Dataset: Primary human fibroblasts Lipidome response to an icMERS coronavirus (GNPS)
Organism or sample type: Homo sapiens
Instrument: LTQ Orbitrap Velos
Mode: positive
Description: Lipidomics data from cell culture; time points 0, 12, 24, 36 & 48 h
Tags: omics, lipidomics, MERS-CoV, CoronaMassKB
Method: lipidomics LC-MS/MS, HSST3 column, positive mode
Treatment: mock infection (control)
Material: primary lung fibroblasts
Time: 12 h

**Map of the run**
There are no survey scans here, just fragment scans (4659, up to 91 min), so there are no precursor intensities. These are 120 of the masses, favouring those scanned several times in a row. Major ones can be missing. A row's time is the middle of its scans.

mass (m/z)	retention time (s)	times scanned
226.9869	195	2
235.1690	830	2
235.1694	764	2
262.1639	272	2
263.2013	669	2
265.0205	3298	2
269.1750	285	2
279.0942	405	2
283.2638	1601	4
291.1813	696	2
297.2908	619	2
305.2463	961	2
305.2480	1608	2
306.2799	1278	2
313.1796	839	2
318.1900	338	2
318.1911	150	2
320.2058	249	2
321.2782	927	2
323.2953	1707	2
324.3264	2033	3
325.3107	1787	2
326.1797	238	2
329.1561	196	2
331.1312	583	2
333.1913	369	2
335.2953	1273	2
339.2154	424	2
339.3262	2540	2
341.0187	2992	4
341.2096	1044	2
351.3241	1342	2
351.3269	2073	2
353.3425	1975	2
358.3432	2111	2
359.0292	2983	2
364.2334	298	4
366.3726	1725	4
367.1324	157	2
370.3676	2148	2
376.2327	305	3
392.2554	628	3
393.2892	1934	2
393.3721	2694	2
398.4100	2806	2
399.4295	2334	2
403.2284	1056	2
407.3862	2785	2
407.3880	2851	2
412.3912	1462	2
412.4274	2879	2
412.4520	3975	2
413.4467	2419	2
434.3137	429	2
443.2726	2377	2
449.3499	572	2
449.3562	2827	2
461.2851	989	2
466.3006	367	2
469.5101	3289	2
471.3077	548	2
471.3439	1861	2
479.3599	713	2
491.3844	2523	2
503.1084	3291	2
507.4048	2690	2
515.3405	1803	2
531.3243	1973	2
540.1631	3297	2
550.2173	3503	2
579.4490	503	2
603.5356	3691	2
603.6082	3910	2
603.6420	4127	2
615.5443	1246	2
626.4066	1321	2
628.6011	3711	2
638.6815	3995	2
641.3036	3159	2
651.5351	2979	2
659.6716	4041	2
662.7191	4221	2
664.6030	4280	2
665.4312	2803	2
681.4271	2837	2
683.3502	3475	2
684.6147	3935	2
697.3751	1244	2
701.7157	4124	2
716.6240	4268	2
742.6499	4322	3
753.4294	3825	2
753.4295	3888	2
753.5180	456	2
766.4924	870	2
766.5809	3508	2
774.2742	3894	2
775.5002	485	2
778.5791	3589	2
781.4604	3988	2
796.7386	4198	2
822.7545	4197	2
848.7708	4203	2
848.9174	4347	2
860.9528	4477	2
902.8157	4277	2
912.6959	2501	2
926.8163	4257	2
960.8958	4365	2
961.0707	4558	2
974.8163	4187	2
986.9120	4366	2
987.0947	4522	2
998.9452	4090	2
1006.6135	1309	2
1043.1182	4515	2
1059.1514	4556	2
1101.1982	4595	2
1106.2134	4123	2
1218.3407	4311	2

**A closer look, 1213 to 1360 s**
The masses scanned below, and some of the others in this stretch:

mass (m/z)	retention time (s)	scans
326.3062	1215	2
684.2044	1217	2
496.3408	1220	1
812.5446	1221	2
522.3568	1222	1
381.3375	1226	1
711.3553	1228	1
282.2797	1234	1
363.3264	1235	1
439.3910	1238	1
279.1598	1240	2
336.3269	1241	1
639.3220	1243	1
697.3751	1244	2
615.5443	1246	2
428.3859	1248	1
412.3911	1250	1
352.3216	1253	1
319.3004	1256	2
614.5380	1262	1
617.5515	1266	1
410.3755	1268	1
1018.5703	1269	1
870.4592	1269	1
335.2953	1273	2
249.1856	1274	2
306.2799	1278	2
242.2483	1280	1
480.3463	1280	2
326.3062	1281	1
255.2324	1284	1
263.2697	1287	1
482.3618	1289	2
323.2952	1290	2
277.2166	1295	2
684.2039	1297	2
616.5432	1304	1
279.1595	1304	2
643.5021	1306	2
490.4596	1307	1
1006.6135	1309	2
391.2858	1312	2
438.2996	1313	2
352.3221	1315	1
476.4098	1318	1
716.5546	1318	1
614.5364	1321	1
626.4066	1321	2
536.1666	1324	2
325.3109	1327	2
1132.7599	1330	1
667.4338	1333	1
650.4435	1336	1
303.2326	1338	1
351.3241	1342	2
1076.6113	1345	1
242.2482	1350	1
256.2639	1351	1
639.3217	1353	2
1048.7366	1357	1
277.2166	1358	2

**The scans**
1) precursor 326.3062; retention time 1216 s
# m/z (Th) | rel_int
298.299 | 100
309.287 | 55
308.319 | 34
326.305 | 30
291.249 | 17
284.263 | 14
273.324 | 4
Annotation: Composition C20H40NO2+; not identified further. Much of the strong signal is not assigned to this ion.

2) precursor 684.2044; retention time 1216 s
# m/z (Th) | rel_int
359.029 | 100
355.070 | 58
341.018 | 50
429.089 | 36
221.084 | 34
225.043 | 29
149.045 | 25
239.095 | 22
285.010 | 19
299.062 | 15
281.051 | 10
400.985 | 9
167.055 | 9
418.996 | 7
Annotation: Reads as siloxane background ion.

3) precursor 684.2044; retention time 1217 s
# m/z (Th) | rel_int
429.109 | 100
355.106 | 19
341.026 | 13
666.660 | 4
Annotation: Reads as siloxane background ion. This scan alone may not settle the call.

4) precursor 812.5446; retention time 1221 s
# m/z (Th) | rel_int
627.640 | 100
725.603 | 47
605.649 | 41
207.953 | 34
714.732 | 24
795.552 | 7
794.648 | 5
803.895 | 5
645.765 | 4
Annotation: Ion formula probably C44H79NO10P+. Much of the strong signal is not assigned to this ion.

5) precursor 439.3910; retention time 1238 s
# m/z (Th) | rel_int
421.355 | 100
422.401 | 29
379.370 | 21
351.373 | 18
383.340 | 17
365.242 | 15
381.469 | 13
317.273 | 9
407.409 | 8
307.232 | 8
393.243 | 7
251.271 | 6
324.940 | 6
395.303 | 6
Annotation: Precursor loses C2H4O2 to 379.370. Ranked ion formulas (unconfirmed): C26H51N2O3+ 0.24. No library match.

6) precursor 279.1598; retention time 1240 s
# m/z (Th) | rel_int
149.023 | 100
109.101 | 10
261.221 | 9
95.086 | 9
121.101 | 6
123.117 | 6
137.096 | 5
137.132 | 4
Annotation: C16H23O4+; most likely C16H22O4 as [M+H]+. No structure assigned. Class: Benzene and substituted derivatives.
Fragment ions:
95.086: C7H11+
109.101: C8H13+
121.101: C9H13+
123.117: C9H15+
137.096: C9H13O+
137.132: C10H17+
149.023: C8H5O3+
Structure candidates for C16H22O4 [M+H]+, most likely first:
Dibutyl phthalate, CCCCOC(=O)c1ccccc1C(=O)OCCCC 0.20
Diisobutyl phthalate, CC(C)COC(=O)c1ccccc1C(=O)OCC(C)C 0.11
MEHP, CCCCC(CC)COC(=O)c1ccccc1C(=O)O 0.06
Octyl hydrogen phthalate, CCCCCCCCOC(=O)c1ccccc1C(=O)O 0.04
other 0.59

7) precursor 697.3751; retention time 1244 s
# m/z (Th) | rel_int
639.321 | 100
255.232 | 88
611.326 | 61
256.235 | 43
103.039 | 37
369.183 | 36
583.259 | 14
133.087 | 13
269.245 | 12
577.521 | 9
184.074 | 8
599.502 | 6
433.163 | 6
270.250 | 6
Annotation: Fragments with one fitting formula: 133.087 C6H13O3+, 103.039 C4H7O3+. No confident formula. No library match.

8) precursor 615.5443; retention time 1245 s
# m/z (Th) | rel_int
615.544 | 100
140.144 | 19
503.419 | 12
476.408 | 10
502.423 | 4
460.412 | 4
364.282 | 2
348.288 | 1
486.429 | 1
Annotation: Reads as inorganic or metal-containing ion. This scan alone may not settle the call.

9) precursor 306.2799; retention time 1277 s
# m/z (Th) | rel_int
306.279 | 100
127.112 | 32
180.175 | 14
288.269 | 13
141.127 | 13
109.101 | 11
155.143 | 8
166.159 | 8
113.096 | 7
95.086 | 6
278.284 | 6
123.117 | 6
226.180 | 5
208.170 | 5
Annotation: Composition C20H36NO+; not identified further.
Fragment ions:
95.086: C7H11+
109.101: C8H13+
113.096: C7H13O+
123.117: C9H15+
127.112: C8H15O+
141.127: C9H17O+
155.143: C10H19O+
166.159: C11H20N+
180.175: C12H22N+
208.170: C13H22NO+
278.284: C19H36N+
288.269: C20H34N+
306.279: C20H36NO+ precursor

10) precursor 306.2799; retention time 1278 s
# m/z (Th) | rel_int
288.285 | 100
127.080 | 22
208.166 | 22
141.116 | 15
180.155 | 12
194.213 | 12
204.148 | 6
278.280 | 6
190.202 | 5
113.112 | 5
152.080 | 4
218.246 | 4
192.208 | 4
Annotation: Ion formula probably C20H36NO+. Much of the strong signal is not assigned to this ion.

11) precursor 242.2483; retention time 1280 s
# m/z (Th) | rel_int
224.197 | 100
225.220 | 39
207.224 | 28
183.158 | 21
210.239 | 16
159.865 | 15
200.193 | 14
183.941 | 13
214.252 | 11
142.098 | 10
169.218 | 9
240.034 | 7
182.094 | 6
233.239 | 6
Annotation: Ion formula probably C15H32NO+. Much of the strong signal is not assigned to this ion.

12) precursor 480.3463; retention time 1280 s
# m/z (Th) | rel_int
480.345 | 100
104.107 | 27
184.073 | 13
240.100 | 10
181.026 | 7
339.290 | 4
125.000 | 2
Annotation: C24H50NO6P, seen as [M+H]+: LPC O-16:1. Double-bond position and branching are not determined. Belongs to ether lysophosphatidylcholine.
Fragment ions:
104.107: C5H14NO+
125.000: C2H6O4P+
181.026: C5H10O5P+
184.073: C5H15NO4P+
240.100: C8H19NO5P+
480.345: C24H51NO6P+ precursor

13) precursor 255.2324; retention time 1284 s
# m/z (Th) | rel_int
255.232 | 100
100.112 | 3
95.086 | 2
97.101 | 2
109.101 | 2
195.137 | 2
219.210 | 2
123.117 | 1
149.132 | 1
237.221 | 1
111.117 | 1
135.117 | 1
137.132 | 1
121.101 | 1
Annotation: Composition C16H31O2+; not identified further.
Fragment ions:
95.086: C7H11+
97.101: C7H13+
109.101: C8H13+
111.117: C8H15+
121.101: C9H13+
123.117: C9H15+
135.117: C10H15+
137.132: C10H17+
219.210: C16H27+
237.221: C16H29O+
255.232: C16H31O2+ precursor

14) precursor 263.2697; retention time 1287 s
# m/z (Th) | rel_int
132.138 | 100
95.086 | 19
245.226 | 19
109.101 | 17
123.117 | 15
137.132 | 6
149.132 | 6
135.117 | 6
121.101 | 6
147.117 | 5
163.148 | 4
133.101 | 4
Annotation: Ion formula probably C14H35N2O2+. This scan alone may not settle the call.
Fragment ions:
95.086: C7H11+
109.101: C8H13+
121.101: C9H13+
123.117: C9H15+
132.138: C7H18NO+
135.117: C10H15+
137.132: C10H17+

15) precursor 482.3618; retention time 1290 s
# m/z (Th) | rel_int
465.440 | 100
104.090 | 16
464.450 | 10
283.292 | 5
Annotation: Composition C24H53NO6P+; not identified further. This scan alone may not settle the call. Much of the strong signal is not assigned to this ion.

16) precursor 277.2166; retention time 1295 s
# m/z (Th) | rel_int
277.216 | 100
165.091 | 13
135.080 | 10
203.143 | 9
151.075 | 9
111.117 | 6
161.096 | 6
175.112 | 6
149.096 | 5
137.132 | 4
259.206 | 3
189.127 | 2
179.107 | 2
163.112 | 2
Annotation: C18H29O2+; most likely C18H28O2 as [M+H]+. No structure assigned.
Fragment ions:
111.117: C8H15+
135.080: C9H11O+
137.132: C10H17+
149.096: C10H13O+
151.075: C9H11O2+
161.096: C11H13O+
163.112: C11H15O+
165.091: C10H13O2+
175.112: C12H15O+
179.107: C11H15O2+
189.127: C13H17O+
203.143: C14H19O+
259.206: C18H27O+
277.216: C18H29O2+ precursor

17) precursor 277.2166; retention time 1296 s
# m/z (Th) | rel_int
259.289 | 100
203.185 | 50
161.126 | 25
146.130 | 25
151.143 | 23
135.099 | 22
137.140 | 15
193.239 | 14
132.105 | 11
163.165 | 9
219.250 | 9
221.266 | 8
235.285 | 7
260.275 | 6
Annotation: Composition C18H29O2+; not identified further. This scan alone may not settle the call. Much of the strong signal is not assigned to this ion.

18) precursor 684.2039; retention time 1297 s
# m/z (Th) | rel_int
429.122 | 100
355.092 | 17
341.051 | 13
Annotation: Reads as siloxane background ion. This scan alone may not settle the call.

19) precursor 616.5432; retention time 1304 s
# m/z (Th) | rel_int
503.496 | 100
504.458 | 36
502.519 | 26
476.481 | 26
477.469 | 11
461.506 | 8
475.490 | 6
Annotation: Reads as inorganic or metal-containing ion. This scan alone may not settle the call.

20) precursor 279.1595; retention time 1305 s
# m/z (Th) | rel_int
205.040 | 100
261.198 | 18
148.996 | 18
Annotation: Composition C16H23O4+; not identified further. This scan alone may not settle the call. Much of the strong signal is not assigned to this ion.

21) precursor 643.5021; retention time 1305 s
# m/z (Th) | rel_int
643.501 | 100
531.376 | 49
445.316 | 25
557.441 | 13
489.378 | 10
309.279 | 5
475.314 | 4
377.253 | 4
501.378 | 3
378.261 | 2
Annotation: Ranked ion formulas (unconfirmed): C34H67N4O7+ 0.10. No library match.

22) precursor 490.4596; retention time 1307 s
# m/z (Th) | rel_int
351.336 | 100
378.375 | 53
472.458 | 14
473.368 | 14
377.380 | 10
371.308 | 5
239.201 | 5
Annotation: C28H56N7+; most likely C28H55N7 as [M+H]+. No structure assigned. This scan alone may not settle the call.

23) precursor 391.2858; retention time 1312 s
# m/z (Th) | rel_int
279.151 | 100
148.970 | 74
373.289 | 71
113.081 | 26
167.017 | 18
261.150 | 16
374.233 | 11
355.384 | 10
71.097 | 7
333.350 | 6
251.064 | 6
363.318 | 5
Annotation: Ion formula probably C24H39O4+. This scan alone may not settle the call. Much of the strong signal is not assigned to this ion.

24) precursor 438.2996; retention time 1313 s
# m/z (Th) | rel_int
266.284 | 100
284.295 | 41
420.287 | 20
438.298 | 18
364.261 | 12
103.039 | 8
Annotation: C21H44NO6P, seen as [M+H]+: LPE O-16:1. Belongs to ether lysophosphatidylethanolamine.
Fragment ions:
266.284: C18H36N+
284.295: C18H38NO+
364.261: C18H39NO4P+
420.287: C21H43NO5P+
438.298: C21H45NO6P+ precursor

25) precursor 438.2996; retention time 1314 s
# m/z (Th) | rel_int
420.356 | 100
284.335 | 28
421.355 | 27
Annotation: Composition C21H45NO6P+; not identified further. This scan alone may not settle the call. Much of the strong signal is not assigned to this ion.

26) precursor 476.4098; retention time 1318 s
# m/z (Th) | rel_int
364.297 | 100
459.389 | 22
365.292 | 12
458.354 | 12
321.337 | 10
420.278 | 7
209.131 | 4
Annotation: Ion formula probably C30H54NO3+.
Fragment ions:
209.131: C16H17+
364.297: C23H40O3+•
365.292: C22H39NO3+•

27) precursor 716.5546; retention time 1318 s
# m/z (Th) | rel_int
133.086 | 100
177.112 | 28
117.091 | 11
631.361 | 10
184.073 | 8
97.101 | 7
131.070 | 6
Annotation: [M+NH4]+ of C36H74O12; a weak lead is CCCCCCCCCCCCCCOCCOCCOCCOCCOCCOCCOCCOCCOCCOCCOCCO or something close to it. Class: Organooxygen compounds.
Fragment ions:
97.101: C7H13+
117.091: C6H13O2+
131.070: C6H11O3+
133.086: C6H13O3+
177.112: C8H17O4+
Structure candidates for C36H74O12 [M+NH4]+, most likely first:
CCCCCCCCCCCCCCOCCOCCOCCOCCOCCOCCOCCOCCOCCOCCOCCO 0.44
other 0.56

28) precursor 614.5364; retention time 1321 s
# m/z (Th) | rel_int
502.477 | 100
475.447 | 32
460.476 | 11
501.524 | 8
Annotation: Ion formula probably C36H72NO6+. This scan alone may not settle the call.
Fragment ions:
502.477: C34H62O2+•

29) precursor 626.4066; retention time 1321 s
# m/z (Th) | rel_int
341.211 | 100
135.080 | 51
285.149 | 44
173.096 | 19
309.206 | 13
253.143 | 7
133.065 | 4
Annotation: C37H56NO7+; most likely C37H52O7 as [M+NH4]+. No structure assigned. Class: Benzene and substituted derivatives.
Fragment ions:
133.065: C9H9O+
135.080: C9H11O+
173.096: C12H13O+
253.143: C14H21O4+
285.149: C18H21O3+
309.206: C18H29O4+
341.211: C22H29O3+

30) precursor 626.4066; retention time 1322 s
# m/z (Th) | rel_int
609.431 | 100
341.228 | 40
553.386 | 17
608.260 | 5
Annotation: Composition C37H56NO7+; not identified further. This scan alone may not settle the call. Much of the strong signal is not assigned to this ion.

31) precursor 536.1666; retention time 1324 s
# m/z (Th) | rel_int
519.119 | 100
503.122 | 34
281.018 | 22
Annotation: Reads as siloxane background ion. This scan alone may not settle the call.

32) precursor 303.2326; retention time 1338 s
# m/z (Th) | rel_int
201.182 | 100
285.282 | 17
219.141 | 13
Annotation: Composition C20H31O2+; not identified further. This scan alone may not settle the call. Much of the strong signal is not assigned to this ion.

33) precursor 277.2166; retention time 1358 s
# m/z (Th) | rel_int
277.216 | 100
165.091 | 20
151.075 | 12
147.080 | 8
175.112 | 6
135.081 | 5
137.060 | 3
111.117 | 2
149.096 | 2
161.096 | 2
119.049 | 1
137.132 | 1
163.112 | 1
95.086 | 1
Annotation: C18H29O2+; most likely C18H28O2 as [M+H]+. No structure assigned.
Fragment ions:
95.086: C7H11+
111.117: C8H15+
119.049: C8H7O+
135.081: C9H11O+
137.060: C8H9O2+
137.132: C10H17+
147.080: C10H11O+
149.096: C10H13O+
151.075: C9H11O2+
161.096: C11H13O+
163.112: C11H15O+
165.091: C10H13O2+
175.112: C12H15O+
277.216: C18H29O2+ precursor

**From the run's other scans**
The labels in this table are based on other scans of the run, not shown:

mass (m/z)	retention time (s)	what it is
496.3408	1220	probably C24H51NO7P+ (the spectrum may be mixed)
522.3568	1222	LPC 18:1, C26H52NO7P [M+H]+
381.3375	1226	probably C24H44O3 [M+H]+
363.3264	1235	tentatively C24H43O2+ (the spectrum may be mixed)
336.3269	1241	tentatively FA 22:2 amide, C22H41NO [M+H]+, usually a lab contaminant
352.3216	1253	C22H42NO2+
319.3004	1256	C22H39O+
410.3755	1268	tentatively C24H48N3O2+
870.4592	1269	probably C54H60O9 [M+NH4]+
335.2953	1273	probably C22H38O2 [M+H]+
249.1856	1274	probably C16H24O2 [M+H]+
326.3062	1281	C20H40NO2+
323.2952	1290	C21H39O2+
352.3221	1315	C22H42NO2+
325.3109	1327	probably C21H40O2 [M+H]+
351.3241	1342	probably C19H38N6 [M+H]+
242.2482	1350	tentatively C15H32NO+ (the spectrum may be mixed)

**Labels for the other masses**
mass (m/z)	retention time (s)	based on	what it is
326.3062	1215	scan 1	probably C20H40NO2+ (the spectrum may be mixed)
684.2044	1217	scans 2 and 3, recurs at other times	probably a siloxane background ion (perhaps background, or a peak's tail)
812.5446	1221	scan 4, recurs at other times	tentatively C44H79NO10P+ (the spectrum may be mixed) (perhaps background, or a peak's tail)
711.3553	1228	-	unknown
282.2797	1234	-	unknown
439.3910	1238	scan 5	unknown
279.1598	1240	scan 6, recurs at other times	probably C16H22O4 [M+H]+ (perhaps background, or a peak's tail)
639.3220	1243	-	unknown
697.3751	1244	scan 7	unknown
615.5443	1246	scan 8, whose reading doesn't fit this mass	unknown
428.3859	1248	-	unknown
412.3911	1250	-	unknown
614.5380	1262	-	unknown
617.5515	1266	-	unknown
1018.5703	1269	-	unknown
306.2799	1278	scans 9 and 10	C20H36NO+
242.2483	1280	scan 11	tentatively C15H32NO+ (the spectrum may be mixed)
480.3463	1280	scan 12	putatively LPC O-16:1, C24H50NO6P [M+H]+
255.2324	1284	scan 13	C16H31O2+
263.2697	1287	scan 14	tentatively C14H35N2O2+
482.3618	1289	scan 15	probably C24H53NO6P+ (the spectrum may be mixed)
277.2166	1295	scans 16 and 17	probably C18H28O2 [M+H]+
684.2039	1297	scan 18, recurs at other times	probably a siloxane background ion (perhaps background, or a peak's tail)
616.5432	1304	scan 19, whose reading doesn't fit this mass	unknown
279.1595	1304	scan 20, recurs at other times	probably C16H23O4+ (the spectrum may be mixed) (perhaps background, or a peak's tail)
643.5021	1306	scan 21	unknown
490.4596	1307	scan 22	probably C28H55N7 [M+H]+
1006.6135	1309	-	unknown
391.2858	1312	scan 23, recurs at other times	tentatively C24H39O4+ (the spectrum may be mixed) (perhaps background, or a peak's tail)
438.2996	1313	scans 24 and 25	putatively LPE O-16:1, C21H44NO6P [M+H]+
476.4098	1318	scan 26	tentatively C30H54NO3+
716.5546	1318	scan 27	tentatively CCCCCCCCCCCCCCOCCOCCOCCOCCOCCOCCOCCOCCOCCOCCOCCO or an isomer, C36H74O12 [M+NH4]+, usually a lab contaminant
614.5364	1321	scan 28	tentatively C36H72NO6+
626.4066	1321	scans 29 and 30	probably C37H52O7 [M+NH4]+
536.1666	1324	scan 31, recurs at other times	probably a siloxane background ion (perhaps background, or a peak's tail)
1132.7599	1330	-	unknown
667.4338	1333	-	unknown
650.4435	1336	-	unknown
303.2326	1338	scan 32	probably C20H31O2+ (the spectrum may be mixed)
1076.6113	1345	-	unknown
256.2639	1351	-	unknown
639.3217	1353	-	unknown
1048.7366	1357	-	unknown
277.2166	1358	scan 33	probably C18H28O2 [M+H]+